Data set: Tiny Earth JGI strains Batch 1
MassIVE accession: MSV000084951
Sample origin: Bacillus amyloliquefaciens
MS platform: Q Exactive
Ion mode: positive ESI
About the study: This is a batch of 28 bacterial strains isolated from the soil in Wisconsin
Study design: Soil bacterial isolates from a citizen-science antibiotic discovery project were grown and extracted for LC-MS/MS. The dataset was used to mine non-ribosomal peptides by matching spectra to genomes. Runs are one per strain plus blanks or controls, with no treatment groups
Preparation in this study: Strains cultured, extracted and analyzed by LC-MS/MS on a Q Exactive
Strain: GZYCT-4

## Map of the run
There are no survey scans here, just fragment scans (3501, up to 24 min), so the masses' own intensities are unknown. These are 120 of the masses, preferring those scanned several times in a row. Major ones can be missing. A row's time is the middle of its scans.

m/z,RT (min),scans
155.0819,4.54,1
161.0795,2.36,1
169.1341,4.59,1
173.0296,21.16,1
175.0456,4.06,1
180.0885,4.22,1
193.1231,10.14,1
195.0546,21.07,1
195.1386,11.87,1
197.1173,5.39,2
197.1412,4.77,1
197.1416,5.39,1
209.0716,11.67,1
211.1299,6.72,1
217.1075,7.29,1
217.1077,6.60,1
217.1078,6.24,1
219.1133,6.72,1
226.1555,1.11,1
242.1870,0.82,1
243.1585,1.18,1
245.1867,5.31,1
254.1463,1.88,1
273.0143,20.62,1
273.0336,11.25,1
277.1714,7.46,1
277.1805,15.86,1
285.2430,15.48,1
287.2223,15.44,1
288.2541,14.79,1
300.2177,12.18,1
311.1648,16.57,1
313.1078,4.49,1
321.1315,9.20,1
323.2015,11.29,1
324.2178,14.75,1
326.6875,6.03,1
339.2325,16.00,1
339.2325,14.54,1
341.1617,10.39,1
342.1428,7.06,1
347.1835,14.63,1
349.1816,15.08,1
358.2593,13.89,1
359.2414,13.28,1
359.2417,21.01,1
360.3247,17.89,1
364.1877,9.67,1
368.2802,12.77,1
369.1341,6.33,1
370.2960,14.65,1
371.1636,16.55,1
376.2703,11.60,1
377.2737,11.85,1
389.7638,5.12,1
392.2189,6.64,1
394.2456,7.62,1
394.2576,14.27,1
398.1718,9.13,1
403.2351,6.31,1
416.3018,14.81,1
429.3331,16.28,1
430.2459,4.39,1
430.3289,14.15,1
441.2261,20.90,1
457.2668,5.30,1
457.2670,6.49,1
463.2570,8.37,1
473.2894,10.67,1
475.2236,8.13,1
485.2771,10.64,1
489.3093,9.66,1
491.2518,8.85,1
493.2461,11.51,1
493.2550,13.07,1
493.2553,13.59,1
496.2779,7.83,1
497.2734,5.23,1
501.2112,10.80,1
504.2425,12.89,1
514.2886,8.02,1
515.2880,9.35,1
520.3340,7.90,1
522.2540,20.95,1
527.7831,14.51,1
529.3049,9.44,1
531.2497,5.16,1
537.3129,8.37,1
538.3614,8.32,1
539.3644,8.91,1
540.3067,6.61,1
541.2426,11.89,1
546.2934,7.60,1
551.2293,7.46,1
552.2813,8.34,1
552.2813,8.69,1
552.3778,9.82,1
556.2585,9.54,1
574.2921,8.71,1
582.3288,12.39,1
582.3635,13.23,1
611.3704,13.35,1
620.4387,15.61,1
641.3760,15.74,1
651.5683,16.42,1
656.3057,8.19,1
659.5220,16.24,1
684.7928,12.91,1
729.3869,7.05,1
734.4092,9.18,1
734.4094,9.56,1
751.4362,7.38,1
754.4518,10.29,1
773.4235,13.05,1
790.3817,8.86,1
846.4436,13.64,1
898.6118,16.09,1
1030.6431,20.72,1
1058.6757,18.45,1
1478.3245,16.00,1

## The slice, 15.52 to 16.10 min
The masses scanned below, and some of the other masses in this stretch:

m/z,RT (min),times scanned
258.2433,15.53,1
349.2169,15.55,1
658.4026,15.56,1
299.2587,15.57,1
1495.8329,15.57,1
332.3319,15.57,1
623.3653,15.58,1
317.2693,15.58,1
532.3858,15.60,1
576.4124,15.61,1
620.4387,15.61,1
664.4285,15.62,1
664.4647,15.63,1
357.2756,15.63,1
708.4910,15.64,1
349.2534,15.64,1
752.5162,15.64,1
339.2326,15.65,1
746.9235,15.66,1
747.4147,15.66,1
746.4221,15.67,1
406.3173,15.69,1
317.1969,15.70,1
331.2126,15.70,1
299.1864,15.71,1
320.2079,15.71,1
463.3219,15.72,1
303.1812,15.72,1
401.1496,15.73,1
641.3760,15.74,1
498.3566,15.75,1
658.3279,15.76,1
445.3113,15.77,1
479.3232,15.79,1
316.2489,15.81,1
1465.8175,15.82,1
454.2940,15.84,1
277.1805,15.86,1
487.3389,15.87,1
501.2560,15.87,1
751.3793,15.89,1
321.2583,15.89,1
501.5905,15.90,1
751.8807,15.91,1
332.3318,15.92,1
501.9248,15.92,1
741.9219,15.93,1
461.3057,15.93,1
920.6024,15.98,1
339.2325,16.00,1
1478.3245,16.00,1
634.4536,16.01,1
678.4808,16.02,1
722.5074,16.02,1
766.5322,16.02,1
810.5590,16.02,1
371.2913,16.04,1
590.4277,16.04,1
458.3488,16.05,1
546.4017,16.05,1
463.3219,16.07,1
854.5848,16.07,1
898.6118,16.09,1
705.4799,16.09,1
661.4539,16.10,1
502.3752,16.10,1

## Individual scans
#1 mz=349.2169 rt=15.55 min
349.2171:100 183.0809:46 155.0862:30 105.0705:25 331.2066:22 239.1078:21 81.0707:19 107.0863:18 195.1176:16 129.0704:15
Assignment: Ion formula C24H29O2+; adduct and structure open.
Peak assignments: 81.0707 = C6H9+ | 105.0705 = C8H9+ | 107.0863 = C8H11+ | 129.0704 = C10H9+ | 155.0862 = C12H11+ | 183.0809 = C13H11O+ | 195.1176 = C15H15+ | 239.1078 = C16H15O2+ | 331.2066 = C24H27O+ | 349.2171 = C24H29O2+ (precursor)

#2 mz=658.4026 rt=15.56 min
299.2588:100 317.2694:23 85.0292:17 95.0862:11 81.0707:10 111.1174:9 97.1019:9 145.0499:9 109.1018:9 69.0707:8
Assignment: Tentative composition C30H60NO14+.
Peak assignments: 69.0707 = C5H9+ | 81.0707 = C6H9+ | 85.0292 = C4H5O2+ | 95.0862 = C7H11+ | 97.1019 = C7H13+ | 109.1018 = C8H13+ | 111.1174 = C8H15+ | 145.0499 = C6H9O4+ | 299.2588 = C18H35O3+ | 317.2694 = C18H37O4+

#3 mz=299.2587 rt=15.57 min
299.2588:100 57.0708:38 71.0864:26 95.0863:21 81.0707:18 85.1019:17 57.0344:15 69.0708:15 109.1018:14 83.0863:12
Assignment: Probably MG 15:0, C18H36O4, as [M+H-H2O]+.
Peak assignments: 57.0344 = C3H5O+ | 57.0708 = C4H9+ | 69.0708 = C5H9+ | 71.0864 = C5H11+ | 81.0707 = C6H9+ | 83.0863 = C6H11+ | 85.1019 = C6H13+ | 95.0863 = C7H11+ | 109.1018 = C8H13+ | 299.2588 = C18H35O3+ (precursor)

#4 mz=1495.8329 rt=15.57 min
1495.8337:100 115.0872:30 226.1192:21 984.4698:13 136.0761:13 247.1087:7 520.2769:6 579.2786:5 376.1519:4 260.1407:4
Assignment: By mass alone: 136.0761 C8H10NO+, 115.0872 C5H11N2O+. Possible markers: 136.0761 (tyrosine immonium).

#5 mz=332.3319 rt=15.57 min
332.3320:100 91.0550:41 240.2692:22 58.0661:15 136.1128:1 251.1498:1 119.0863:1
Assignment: Benzyl-dimethyl-tetradecylammonium, CCCCCCCCCCCCCC[N+](C)(C)Cc1ccccc1 or a close isomer (C23H42N, [M]+). Class: Benzene and substituted derivatives.
Peak assignments: 58.0661 = C3H8N+ | 91.0550 = C7H7+ | 240.2692 = C16H34N+ | 332.3320 = C23H42N+ (precursor)

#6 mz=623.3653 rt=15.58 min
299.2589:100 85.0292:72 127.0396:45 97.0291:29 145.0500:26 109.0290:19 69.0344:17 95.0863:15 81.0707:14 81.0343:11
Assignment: Tentative composition C30H55O13+.
Peak assignments: 69.0344 = C4H5O+ | 81.0343 = C5H5O+ | 81.0707 = C6H9+ | 85.0292 = C4H5O2+ | 95.0863 = C7H11+ | 97.0291 = C5H5O2+ | 109.0290 = C6H5O2+ | 127.0396 = C6H7O3+ | 145.0500 = C6H9O4+ | 299.2589 = C18H35O3+

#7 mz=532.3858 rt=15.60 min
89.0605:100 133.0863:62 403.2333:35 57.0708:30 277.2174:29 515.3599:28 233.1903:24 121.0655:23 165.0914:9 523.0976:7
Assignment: [M+NH4]+ of C28H50O8, probably CC(C)(C)CC(C)(C)c1ccc(OCCOCCOCCOCCOCCOCCOCCO)cc1. Class: Benzene and substituted derivatives.
Peak assignments: 57.0708 = C4H9+ (*C(C)(C)C) | 121.0655 = C8H9O+ | 165.0914 = C10H13O2+ | 233.1903 = C16H25O+ (*CCOc1ccc(C(C)(C)CC(C)(C)C)cc1) | 277.2174 = C18H29O2+ (*CCOCCOc1ccc(C(C)(C)CC(C)(C)C)cc1) | 403.2333 = C20H35O8+ (*c1ccc(OCCOCCOCCOCCOCCOCCOCCO)cc1) | 515.3599 = C28H51O8+
Ranked candidates for C28H50O8 [M+NH4]+: CC(C)(C)CC(C)(C)c1ccc(OCCOCCOCCOCCOCCOCCOCCO)cc1 (0.76) | not listed (0.24)

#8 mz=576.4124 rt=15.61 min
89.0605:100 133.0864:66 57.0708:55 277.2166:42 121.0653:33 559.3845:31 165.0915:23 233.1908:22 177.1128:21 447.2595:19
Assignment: Tentatively Anapoe-X-114, CC(C)(C)CC(C)(C)c1ccc(OCCOCCOCCOCCOCCOCCOCCOCCO)cc1 (C30H54O9, [M+NH4]+).
Peak assignments: 57.0708 = C4H9+ | 89.0605 = C4H9O2+ | 121.0653 = C8H9O+ | 133.0864 = C6H13O3+ | 165.0915 = C10H13O2+ | 177.1128 = C8H17O4+ | 233.1908 = C16H25O+ | 277.2166 = C18H29O2+ | 447.2595 = C22H39O9+
Ranked candidates for C30H54O9 [M+NH4]+: Anapoe-X-114, CC(C)(C)CC(C)(C)c1ccc(OCCOCCOCCOCCOCCOCCOCCOCCO)cc1 (0.53) | CCCCCCCCc1ccc(OCCOCCOCCOCCOCCOCCOCCOCCO)cc1 (0.11) | not listed (0.36)

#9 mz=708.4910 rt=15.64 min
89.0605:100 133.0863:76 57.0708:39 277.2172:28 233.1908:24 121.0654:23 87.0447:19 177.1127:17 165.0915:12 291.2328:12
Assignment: [M+NH4]+ of C36H66O12, probably Octoxynol-11, CC(C)(C)CC(C)(C)c1ccc(OCCOCCOCCOCCOCCOCCOCCOCCOCCOCCOCCO)cc1. Class: Benzene and substituted derivatives.
Peak assignments: 57.0708 = C4H9+ (*C(C)(C)C) | 87.0447 = C4H7O2+ | 89.0605 = C4H9O2+ (*CCOCCO) | 121.0654 = C8H9O+ | 133.0863 = C6H13O3+ (*CCOCCOCCO) | 165.0915 = C10H13O2+ | 177.1127 = C8H17O4+ (*CCOCCOCCOCCO) | 233.1908 = C16H25O+ (*CCOc1ccc(C(C)(C)CC(C)(C)C)cc1) | 277.2172 = C18H29O2+ (*CCOCCOc1ccc(C(C)(C)CC(C)(C)C)cc1) | 291.2328 = C19H31O2+
Ranked candidates for C36H66O12 [M+NH4]+: Octoxynol-11, CC(C)(C)CC(C)(C)c1ccc(OCCOCCOCCOCCOCCOCCOCCOCCOCCOCCOCCO)cc1 (0.73) | CCCCCCCCc1ccc(OCCOCCOCCOCCOCCOCCOCCOCCOCCOCCOCCO)cc1 (0.03) | not listed (0.24)

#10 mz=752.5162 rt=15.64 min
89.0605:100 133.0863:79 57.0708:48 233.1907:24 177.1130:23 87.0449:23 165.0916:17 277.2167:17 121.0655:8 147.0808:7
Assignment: [M+NH4]+ of C38H70O13, probably CC(C)(C)CC(C)(C)c1ccc(OCCOCCOCCOCCOCCOCCOCCOCCOCCOCCOCCOCCO)cc1.
Peak assignments: 57.0708 = C4H9+ (*C(C)(C)C) | 87.0449 = C4H7O2+ | 89.0605 = C4H9O2+ (*CCOCCO) | 121.0655 = C8H9O+ | 133.0863 = C6H13O3+ (*CCOCCOCCO) | 147.0808 = C10H11O+ | 165.0916 = C10H13O2+ | 177.1130 = C8H17O4+ (*CCOCCOCCOCCO) | 233.1907 = C16H25O+ (*CCOc1ccc(C(C)(C)CC(C)(C)C)cc1) | 277.2167 = C18H29O2+ (*CCOCCOc1ccc(C(C)(C)CC(C)(C)C)cc1)
Ranked candidates for C38H70O13 [M+NH4]+: CC(C)(C)CC(C)(C)c1ccc(OCCOCCOCCOCCOCCOCCOCCOCCOCCOCCOCCOCCO)cc1 (0.73) | CCCCCCCCc1ccc(OCCOCCOCCOCCOCCOCCOCCOCCOCCOCCOCCOCCO)cc1 (0.04) | not listed (0.23)

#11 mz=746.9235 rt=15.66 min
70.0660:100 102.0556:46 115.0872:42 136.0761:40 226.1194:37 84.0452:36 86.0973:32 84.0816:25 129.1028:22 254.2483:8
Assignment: By mass alone: 136.0761 C8H10NO+, 129.1028 C6H13N2O+, 115.0872 C5H11N2O+, 102.0556 C4H8NO2+, 84.0452 C4H6NO+. Possible markers: 136.0761 (tyrosine immonium), 84.0452 (glutamate or glutamine fragment).

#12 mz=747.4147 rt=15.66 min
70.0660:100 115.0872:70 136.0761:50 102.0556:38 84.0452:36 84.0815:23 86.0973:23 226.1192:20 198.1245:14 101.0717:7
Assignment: By mass alone: 136.0761 C8H10NO+, 115.0872 C5H11N2O+, 102.0556 C4H8NO2+, 101.0717 C4H9N2O+, 86.0973 C5H12N+, 84.0815 C5H10N+, 84.0452 C4H6NO+. Possible markers: 136.0761 (tyrosine immonium), 86.0973 (leucine or isoleucine immonium), 84.0815 (lysine or pipecolate immonium).

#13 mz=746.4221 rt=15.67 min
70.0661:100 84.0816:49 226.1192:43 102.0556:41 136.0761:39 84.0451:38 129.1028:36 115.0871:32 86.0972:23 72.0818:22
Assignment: By mass alone: 136.0761 C8H10NO+, 129.1028 C6H13N2O+, 115.0871 C5H11N2O+, 102.0556 C4H8NO2+, 86.0972 C5H12N+, 84.0451 C4H6NO+. Possible markers: 136.0761 (tyrosine immonium), 86.0972 (leucine or isoleucine immonium), 84.0451 (glutamate or glutamine fragment).

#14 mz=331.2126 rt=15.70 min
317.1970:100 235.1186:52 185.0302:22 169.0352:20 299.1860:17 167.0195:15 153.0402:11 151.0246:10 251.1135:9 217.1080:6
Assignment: Mass differences fit CH4O to 299.1860. Tentative formulas, best first: C17H31O6+ 0.57. The first would be C17H30O6 as [M+H]+. Under C17H31O6+: fragment formulas: 317.1970 C16H29O6+, 299.1860 C16H27O5+, 235.1186 C10H19O6+, 217.1080 C10H17O5+, 153.0402 C4H9O6+, 151.0246 C4H7O6+.

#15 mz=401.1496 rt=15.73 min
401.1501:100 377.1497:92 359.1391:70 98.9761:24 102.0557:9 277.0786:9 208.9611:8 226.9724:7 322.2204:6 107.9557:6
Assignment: Reads as metal adduct ion.

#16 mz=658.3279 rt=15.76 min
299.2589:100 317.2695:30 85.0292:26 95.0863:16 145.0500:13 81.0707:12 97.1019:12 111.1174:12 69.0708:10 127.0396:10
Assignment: By mass alone: 145.0500 C6H9O4+, 127.0396 C6H7O3+, 111.1174 C8H15+, 97.1019 C7H13+, 95.0863 C7H11+, 85.0292 C4H5O2+. Tentative formulas, best first: C28H52NO16+ 0.09.

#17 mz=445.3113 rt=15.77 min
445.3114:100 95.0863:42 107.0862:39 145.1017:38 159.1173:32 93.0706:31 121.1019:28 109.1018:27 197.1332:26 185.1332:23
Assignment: Tentative composition C31H41O2+.
Peak assignments: 93.0706 = C7H9+ | 95.0863 = C7H11+ | 107.0862 = C8H11+ | 109.1018 = C8H13+ | 121.1019 = C9H13+ | 145.1017 = C11H13+ | 159.1173 = C12H15+ | 185.1332 = C14H17+ | 197.1332 = C15H17+ | 445.3114 = C31H41O2+ (precursor)

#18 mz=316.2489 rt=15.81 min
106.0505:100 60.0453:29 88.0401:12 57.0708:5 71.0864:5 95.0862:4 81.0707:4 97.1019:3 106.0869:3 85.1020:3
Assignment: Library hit: CCCCCCCCCCCCCC(=O)NC(CO)C(=O)O; C17H33NO4; [M+H]+. Chain, branch and double-bond positions are not determined.
Peak assignments: 57.0708 = C4H9+ | 60.0453 = C2H6NO+ | 71.0864 = C5H11+ | 81.0707 = C6H9+ | 85.1020 = C6H13+ | 88.0401 = C3H6NO2+ | 95.0862 = C7H11+ | 97.1019 = C7H13+ | 106.0505 = C3H8NO3+

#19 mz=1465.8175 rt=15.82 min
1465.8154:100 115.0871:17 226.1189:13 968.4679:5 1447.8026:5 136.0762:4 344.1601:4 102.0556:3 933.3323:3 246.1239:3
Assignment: By mass alone: 136.0762 C8H10NO+, 115.0871 C5H11N2O+, 102.0556 C4H8NO2+. Possible markers: 136.0762 (tyrosine immonium).

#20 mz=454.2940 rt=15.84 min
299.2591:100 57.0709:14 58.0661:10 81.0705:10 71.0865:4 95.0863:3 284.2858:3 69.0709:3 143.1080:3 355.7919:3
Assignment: C21H45NO7P+; most likely C21H44NO7P as [M+H]+. No structure assigned.
Peak assignments: 57.0709 = C4H9+ | 58.0661 = C3H8N+ | 71.0865 = C5H11+ | 81.0705 = C6H9+ | 299.2591 = C18H35O3+
Ranked candidates for C21H44NO7P [M+H]+: CCC(C)CCCCCCCCCCC(=O)OCC(O)COP(=O)(O)OCCNC (0.14) | CCCCCCCCCCCCCCC(=O)OCC(O)COP(=O)(O)OCCNC (in silico) (0.12) | not listed (0.74)

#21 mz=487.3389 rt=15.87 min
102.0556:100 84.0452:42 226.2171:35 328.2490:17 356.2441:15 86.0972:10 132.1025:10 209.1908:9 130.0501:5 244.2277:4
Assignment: C25H47N2O7+; most likely C25H46N2O7 as [M+H]+. No structure assigned.
Peak assignments: 84.0452 = C4H6NO+ | 86.0972 = C5H12N+ | 102.0556 = C4H8NO2+ | 130.0501 = C5H8NO3+ | 132.1025 = C6H14NO2+ | 209.1908 = C14H25O+ | 226.2171 = C14H28NO+ | 328.2490 = C18H34NO4+ | 356.2441 = C19H34NO5+
Ranked candidates for C25H46N2O7 [M+H]+: Gageotetrin A, CCC(C)CCCCCCCC(O)CC(=O)NC(CCC(=O)O)C(=O)NC(CC(C)C)C(=O)O (0.13) | CCCCCCCCCCCC(O)CC(=O)NC(CCC(=O)O)C(=O)NC(CC(C)C)C(=O)O (in silico) (0.06) | CCCCCCCCCCCC(O)CC(=O)NC(CCC(=O)O)C(=O)NC(C(=O)O)C(C)CC (in silico) (0.03) | not listed (0.78)

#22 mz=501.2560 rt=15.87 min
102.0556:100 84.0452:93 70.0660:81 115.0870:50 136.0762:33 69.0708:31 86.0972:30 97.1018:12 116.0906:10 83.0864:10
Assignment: By mass alone: 136.0762 C8H10NO+, 115.0870 C5H11N2O+, 102.0556 C4H8NO2+, 97.1018 C7H13+, 86.0972 C5H12N+, 84.0452 C4H6NO+. Possible markers: 136.0762 (tyrosine immonium), 86.0972 (leucine or isoleucine immonium), 84.0452 (glutamate or glutamine fragment).

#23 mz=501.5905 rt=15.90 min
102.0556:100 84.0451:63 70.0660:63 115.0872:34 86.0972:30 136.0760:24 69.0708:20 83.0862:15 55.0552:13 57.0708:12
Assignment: By mass alone: 136.0760 C8H10NO+, 115.0872 C5H11N2O+, 102.0556 C4H8NO2+, 86.0972 C5H12N+, 84.0451 C4H6NO+, 83.0862 C6H11+. Possible markers: 136.0760 (tyrosine immonium), 86.0972 (leucine or isoleucine immonium), 84.0451 (glutamate or glutamine fragment).

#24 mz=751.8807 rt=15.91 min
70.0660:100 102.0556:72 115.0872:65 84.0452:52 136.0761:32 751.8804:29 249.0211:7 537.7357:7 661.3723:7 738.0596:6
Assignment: By mass alone: 136.0761 C8H10NO+, 115.0872 C5H11N2O+, 102.0556 C4H8NO2+, 84.0452 C4H6NO+. Possible markers: 136.0761 (tyrosine immonium), 84.0452 (glutamate or glutamine fragment).

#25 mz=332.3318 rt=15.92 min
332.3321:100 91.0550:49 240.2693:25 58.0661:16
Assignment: Benzyl-dimethyl-tetradecylammonium, CCCCCCCCCCCCCC[N+](C)(C)Cc1ccccc1 or a close isomer (C23H42N, [M]+). Class: Benzene and substituted derivatives.
Peak assignments: 58.0661 = C3H8N+ | 91.0550 = C7H7+ | 240.2693 = C16H34N+ | 332.3321 = C23H42N+ (precursor)

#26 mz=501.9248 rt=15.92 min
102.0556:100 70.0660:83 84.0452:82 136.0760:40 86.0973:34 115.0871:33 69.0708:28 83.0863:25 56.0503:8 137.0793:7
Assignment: By mass alone: 136.0760 C8H10NO+, 115.0871 C5H11N2O+, 102.0556 C4H8NO2+, 84.0452 C4H6NO+, 83.0863 C6H11+. Possible markers: 136.0760 (tyrosine immonium), 84.0452 (glutamate or glutamine fragment).

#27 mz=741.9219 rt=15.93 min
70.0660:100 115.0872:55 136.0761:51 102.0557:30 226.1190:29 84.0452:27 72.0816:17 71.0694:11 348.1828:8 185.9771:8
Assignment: By mass alone: 136.0761 C8H10NO+, 115.0872 C5H11N2O+, 102.0557 C4H8NO2+, 84.0452 C4H6NO+. Possible markers: 136.0761 (tyrosine immonium), 84.0452 (glutamate or glutamine fragment).

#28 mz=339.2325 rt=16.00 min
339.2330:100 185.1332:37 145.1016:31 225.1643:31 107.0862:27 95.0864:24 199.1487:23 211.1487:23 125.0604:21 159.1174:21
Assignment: Ion formula C23H31O2+; adduct and structure open.
Peak assignments: 95.0864 = C7H11+ | 107.0862 = C8H11+ | 125.0604 = C7H9O2+ | 145.1016 = C11H13+ | 159.1174 = C12H15+ | 185.1332 = C14H17+ | 199.1487 = C15H19+ | 211.1487 = C16H19+ | 225.1643 = C17H21+ | 339.2330 = C23H31O2+ (precursor)

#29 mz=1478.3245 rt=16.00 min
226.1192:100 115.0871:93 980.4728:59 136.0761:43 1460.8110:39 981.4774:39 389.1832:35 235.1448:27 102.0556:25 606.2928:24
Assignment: By mass alone: 136.0761 C8H10NO+, 115.0871 C5H11N2O+, 102.0556 C4H8NO2+. Possible markers: 136.0761 (tyrosine immonium).

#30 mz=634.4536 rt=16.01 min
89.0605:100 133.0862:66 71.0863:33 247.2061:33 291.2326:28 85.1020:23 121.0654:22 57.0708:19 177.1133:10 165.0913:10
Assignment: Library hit: Nonoxynol-9; C33H60O10; [M+NH4]+; C(CO)OCCOCCOCCOCCOCCOCCOCCOCCOc1ccc(CCCCCCCCC)cc1. Stereochemistry is not determined. Class: Benzenoids / Phenol ethers.
Peak assignments: 57.0708 = C4H9+ (*CCCC) | 71.0863 = C5H11+ (*CCCCC) | 85.1020 = C6H13+ (*CCCCCC) | 89.0605 = C4H9O2+ (*CCOCCO) | 121.0654 = C8H9O+ | 133.0862 = C6H13O3+ (*CCOCCOCCO) | 165.0913 = C10H13O2+ | 177.1133 = C8H17O4+ (*CCOCCOCCOCCO) | 247.2061 = C17H27O+ (*CCOc1ccc(CCCCCCCCC)cc1) | 291.2326 = C19H31O2+ (*CCOCCOc1ccc(CCCCCCCCC)cc1)

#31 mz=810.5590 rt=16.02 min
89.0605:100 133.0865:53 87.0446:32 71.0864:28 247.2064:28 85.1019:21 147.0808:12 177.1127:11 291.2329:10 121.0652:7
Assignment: C41H80NO14+; most likely C41H76O14 as [M+NH4]+. No structure assigned. Class: Phenol ethers.
Peak assignments: 71.0864 = C5H11+ | 85.1019 = C6H13+ | 87.0446 = C4H7O2+ | 89.0605 = C4H9O2+ | 121.0652 = C8H9O+ | 133.0865 = C6H13O3+ | 147.0808 = C10H11O+ | 177.1127 = C8H17O4+ | 247.2064 = C17H27O+ | 291.2329 = C19H31O2+
Ranked candidates for C41H76O14 [M+NH4]+: CCCCCCCCCc1ccc(OCCOCCOCCOCCOCCOCCOCCOCCOCCOCCOCCOCCOCCO)cc1 (0.46) | CCCCCCC(C)(C)c1ccc(OCCOCCOCCOCCOCCOCCOCCOCCOCCOCCOCCOCCOCCO)cc1 (0.07) | CCC(C)CCC(CC)c1ccc(OCCOCCOCCOCCOCCOCCOCCOCCOCCOCCOCCOCCOCCO)cc1 (0.05) | CCCCCC(C)(CC)c1ccc(OCCOCCOCCOCCOCCOCCOCCOCCOCCOCCOCCOCCOCCO)cc1 (0.04) | not listed (0.38)

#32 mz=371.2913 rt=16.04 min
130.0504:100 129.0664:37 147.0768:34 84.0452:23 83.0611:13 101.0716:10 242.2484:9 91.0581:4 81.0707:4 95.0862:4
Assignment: C20H39N2O4+; most likely C20H38N2O4 as [M+H]+. No structure assigned. Class: Carboxylic acids and derivatives.
Peak assignments: 83.0611 = C4H7N2+ | 84.0452 = C4H6NO+ | 101.0716 = C4H9N2O+ | 129.0664 = C5H9N2O2+ | 130.0504 = C5H8NO3+ | 147.0768 = C5H11N2O3+ | 242.2484 = C15H32NO+
Ranked candidates for C20H38N2O4 [M+H]+: 5-amino-5-oxo-2-(pentadecanoylamino)pentanoic acid, CCCCCCCCCCCCCCC(=O)NC(CCC(N)=O)C(=O)O (in silico) (0.09) | not listed (0.91)

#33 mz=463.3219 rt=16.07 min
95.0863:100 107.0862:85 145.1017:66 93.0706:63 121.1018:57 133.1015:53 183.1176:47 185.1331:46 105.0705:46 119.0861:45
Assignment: Tentative composition C31H43O3+.
Peak assignments: 93.0706 = C7H9+ | 95.0863 = C7H11+ | 105.0705 = C8H9+ | 107.0862 = C8H11+ | 119.0861 = C9H11+ | 121.1018 = C9H13+ | 133.1015 = C10H13+ | 145.1017 = C11H13+ | 183.1176 = C14H15+ | 185.1331 = C14H17+

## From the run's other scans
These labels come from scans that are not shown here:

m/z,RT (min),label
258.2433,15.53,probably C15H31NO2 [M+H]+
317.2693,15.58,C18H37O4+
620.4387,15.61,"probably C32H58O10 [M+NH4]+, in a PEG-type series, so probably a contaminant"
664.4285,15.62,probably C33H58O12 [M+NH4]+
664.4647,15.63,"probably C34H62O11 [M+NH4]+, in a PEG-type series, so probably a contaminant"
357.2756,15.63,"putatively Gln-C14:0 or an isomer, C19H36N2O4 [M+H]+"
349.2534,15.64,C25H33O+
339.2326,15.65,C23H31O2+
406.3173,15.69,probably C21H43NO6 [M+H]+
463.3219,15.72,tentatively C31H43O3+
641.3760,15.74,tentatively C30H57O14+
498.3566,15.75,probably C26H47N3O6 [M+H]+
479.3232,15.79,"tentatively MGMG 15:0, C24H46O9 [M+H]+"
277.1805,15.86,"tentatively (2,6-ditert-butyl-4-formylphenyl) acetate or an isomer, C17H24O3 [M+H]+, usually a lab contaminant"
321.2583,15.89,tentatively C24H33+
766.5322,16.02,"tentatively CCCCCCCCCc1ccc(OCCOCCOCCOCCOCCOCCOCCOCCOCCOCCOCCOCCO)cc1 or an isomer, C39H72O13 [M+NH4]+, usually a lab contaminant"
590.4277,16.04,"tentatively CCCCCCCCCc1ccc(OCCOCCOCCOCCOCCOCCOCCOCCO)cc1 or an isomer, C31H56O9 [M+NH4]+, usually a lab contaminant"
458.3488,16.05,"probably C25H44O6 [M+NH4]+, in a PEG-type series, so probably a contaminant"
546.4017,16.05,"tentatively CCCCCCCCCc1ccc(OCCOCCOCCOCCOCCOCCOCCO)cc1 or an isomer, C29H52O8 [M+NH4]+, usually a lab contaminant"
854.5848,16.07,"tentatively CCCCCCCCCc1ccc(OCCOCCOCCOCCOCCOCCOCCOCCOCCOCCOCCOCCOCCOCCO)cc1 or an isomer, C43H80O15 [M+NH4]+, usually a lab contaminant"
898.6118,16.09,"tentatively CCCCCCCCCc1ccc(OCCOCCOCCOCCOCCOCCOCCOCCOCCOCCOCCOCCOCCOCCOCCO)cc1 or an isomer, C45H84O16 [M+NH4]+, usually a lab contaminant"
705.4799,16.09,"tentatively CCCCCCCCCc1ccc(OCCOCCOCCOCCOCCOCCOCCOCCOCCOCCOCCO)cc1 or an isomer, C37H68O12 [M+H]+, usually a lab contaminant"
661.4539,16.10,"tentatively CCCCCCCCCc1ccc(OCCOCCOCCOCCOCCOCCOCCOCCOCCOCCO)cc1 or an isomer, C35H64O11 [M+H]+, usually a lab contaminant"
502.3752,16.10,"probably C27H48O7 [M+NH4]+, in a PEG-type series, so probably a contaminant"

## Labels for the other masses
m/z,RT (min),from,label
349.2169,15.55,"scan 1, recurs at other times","C24H29O2+ (perhaps background, or a peak's tail)"
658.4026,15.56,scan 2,tentatively C30H60NO14+
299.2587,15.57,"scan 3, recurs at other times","likely MG 15:0, C18H36O4 [M+H-H2O]+ (perhaps background, or a peak's tail)"
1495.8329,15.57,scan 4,not assigned
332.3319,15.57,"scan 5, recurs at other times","Benzyl-dimethyl-tetradecylammonium or an isomer, C23H42N [M]+, usually a lab contaminant (perhaps background, or a peak's tail)"
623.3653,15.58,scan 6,tentatively C30H55O13+
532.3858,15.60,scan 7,"likely CC(C)(C)CC(C)(C)c1ccc(OCCOCCOCCOCCOCCOCCOCCO)cc1, C28H50O8 [M+NH4]+, usually a lab contaminant"
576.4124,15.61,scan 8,"tentatively Anapoe-X-114, C30H54O9 [M+NH4]+, usually a lab contaminant"
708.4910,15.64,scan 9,"likely Octoxynol-11, C36H66O12 [M+NH4]+, usually a lab contaminant"
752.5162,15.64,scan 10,"likely CC(C)(C)CC(C)(C)c1ccc(OCCOCCOCCOCCOCCOCCOCCOCCOCCOCCOCCOCCO)cc1, C38H70O13 [M+NH4]+, usually a lab contaminant"
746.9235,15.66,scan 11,not assigned
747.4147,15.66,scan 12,not assigned
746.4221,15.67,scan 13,not assigned
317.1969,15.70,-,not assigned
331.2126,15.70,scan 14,not assigned
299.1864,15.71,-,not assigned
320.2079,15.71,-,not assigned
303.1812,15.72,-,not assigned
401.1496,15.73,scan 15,probably a metal adduct ion
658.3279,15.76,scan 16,not assigned
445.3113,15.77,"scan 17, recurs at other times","tentatively C31H41O2+ (perhaps background, or a peak's tail)"
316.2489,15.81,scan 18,"putatively CCCCCCCCCCCCCC(=O)NC(CO)C(=O)O or an isomer, C17H33NO4 [M+H]+"
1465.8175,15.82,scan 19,not assigned
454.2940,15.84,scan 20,probably C21H44NO7P [M+H]+
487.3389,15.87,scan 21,probably C25H46N2O7 [M+H]+
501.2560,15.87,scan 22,not assigned
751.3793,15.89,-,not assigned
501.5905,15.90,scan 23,not assigned
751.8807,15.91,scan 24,not assigned
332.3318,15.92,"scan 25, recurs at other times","Benzyl-dimethyl-tetradecylammonium or an isomer, C23H42N [M]+, usually a lab contaminant (perhaps background, or a peak's tail)"
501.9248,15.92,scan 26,not assigned
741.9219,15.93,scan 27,not assigned
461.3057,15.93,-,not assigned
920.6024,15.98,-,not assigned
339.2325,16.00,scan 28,C23H31O2+
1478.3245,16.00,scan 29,not assigned
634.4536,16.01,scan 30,"putatively Nonoxynol-9, C33H60O10 [M+NH4]+, usually a lab contaminant"
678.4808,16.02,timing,"probably [M+NH4]+ of the molecule that gives 661.4539 (C35H64O11), usually a lab contaminant"
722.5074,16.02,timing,"probably [M+NH4]+ of the molecule that gives 705.4799 (C37H68O12), usually a lab contaminant"
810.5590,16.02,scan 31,probably C41H76O14 [M+NH4]+
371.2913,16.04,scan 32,probably C20H38N2O4 [M+H]+
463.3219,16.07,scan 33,tentatively C31H43O3+

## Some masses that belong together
- At 16.09 min, 2 masses probably come from one molecule, tentatively CCCCCCCCCc1ccc(OCCOCCOCCOCCOCCOCCOCCOCCOCCOCCOCCO)cc1 or an isomer (C37H68O12), usually a lab contaminant: 705.4799 [M+H]+ and 722.5074 [M+NH4]+.
- At 16.10 min, 2 masses probably come from one molecule, tentatively CCCCCCCCCc1ccc(OCCOCCOCCOCCOCCOCCOCCOCCOCCOCCO)cc1 or an isomer (C35H64O11), usually a lab contaminant: 661.4539 [M+H]+ and 678.4808 [M+NH4]+.